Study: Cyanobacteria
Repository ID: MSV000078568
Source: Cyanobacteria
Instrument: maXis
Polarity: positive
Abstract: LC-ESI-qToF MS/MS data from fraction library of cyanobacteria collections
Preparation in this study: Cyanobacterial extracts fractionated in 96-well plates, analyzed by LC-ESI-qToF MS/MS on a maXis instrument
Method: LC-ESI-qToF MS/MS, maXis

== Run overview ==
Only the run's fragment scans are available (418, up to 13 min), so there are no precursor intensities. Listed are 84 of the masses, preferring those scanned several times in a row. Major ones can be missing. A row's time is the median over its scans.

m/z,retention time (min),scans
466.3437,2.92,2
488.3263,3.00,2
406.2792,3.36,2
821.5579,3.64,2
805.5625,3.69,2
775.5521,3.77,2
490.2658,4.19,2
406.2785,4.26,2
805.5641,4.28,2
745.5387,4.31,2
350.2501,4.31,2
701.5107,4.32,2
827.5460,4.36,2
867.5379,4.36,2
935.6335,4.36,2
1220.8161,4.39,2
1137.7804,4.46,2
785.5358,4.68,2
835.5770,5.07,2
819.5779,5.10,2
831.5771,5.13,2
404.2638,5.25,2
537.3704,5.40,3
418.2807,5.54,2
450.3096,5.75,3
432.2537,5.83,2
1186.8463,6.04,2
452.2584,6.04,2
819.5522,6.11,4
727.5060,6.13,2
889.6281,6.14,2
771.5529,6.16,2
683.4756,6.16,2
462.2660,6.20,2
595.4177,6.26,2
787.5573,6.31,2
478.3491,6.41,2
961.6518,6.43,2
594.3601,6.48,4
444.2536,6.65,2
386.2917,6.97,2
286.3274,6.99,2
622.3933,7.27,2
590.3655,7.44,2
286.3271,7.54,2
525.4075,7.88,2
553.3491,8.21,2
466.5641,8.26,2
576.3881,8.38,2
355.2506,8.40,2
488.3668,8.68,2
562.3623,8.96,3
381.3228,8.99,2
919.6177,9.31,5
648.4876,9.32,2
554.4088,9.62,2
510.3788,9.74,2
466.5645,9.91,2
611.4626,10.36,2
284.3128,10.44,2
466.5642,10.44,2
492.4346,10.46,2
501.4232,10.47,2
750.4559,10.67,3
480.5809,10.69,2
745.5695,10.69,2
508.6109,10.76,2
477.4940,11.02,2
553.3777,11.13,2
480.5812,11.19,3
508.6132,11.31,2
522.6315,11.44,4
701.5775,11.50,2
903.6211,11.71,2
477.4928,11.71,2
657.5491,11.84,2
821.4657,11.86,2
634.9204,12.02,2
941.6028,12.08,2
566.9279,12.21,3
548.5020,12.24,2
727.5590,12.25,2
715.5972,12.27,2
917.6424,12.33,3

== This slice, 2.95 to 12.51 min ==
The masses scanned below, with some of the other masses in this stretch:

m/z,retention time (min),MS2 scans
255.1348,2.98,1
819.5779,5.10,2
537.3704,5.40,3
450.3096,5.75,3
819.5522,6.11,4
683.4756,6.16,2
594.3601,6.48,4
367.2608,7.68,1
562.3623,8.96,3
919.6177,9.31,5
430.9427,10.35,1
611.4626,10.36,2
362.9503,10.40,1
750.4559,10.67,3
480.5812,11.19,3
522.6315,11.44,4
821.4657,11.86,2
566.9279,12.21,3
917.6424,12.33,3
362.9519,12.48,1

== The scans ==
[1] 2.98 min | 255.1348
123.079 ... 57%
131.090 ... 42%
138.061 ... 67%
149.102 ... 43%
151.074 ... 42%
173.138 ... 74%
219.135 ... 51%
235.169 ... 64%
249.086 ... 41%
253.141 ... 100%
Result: Tentative composition C12H19N2O4+. This spectrum alone may not be enough to confirm it. Much of the strong signal is not assigned to this ion.

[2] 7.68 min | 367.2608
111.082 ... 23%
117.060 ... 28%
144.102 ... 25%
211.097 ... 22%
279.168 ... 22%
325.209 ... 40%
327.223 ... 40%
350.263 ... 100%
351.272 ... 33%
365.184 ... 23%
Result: Tentative composition C23H36NaO2+. This ion alone may not settle the call.

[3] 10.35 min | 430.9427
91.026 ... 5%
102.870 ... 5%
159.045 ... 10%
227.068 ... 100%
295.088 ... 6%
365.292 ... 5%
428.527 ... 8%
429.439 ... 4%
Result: Reads as inorganic or metal-containing ion. This scan alone may not settle the call. (p = 0.61)

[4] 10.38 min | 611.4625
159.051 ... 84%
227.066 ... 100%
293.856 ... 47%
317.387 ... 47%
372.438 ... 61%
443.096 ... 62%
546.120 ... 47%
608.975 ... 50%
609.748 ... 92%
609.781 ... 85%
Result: Tentative composition C39H63O5+. This scan alone may not settle the call.

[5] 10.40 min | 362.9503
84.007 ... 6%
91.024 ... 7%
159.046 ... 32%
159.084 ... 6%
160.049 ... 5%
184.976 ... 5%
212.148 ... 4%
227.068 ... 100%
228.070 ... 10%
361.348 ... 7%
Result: Reads as inorganic or metal-containing ion. This scan alone may not settle the call. (p = 0.74)

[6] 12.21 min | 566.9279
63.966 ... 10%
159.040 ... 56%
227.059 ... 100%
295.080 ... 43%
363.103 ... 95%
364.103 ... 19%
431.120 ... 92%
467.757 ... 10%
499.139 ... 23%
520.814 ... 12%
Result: Reads as inorganic or metal-containing ion. This scan alone may not settle the call. (p = 0.65)

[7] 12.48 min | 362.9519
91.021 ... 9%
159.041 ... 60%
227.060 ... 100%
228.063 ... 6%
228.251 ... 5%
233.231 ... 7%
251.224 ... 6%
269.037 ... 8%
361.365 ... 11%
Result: Reads as inorganic or metal-containing ion. This scan alone may not settle the call. (p = 0.72)

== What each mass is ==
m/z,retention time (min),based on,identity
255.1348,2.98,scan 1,tentatively C12H19N2O4+ (the spectrum may be mixed)
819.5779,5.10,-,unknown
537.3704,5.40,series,"likely an ethoxylated polymer, one of a series with steps of C2H4O"
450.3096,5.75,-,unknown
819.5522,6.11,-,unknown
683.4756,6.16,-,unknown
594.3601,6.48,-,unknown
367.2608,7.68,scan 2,tentatively C23H36NaO2+
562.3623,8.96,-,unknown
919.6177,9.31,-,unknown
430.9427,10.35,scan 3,probably an inorganic or metal-containing ion
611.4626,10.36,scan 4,tentatively C39H63O5+
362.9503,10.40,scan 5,probably an inorganic or metal-containing ion
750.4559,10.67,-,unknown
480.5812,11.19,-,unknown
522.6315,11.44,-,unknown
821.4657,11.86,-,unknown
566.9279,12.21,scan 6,probably an inorganic or metal-containing ion
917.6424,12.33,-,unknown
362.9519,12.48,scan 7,probably an inorganic or metal-containing ion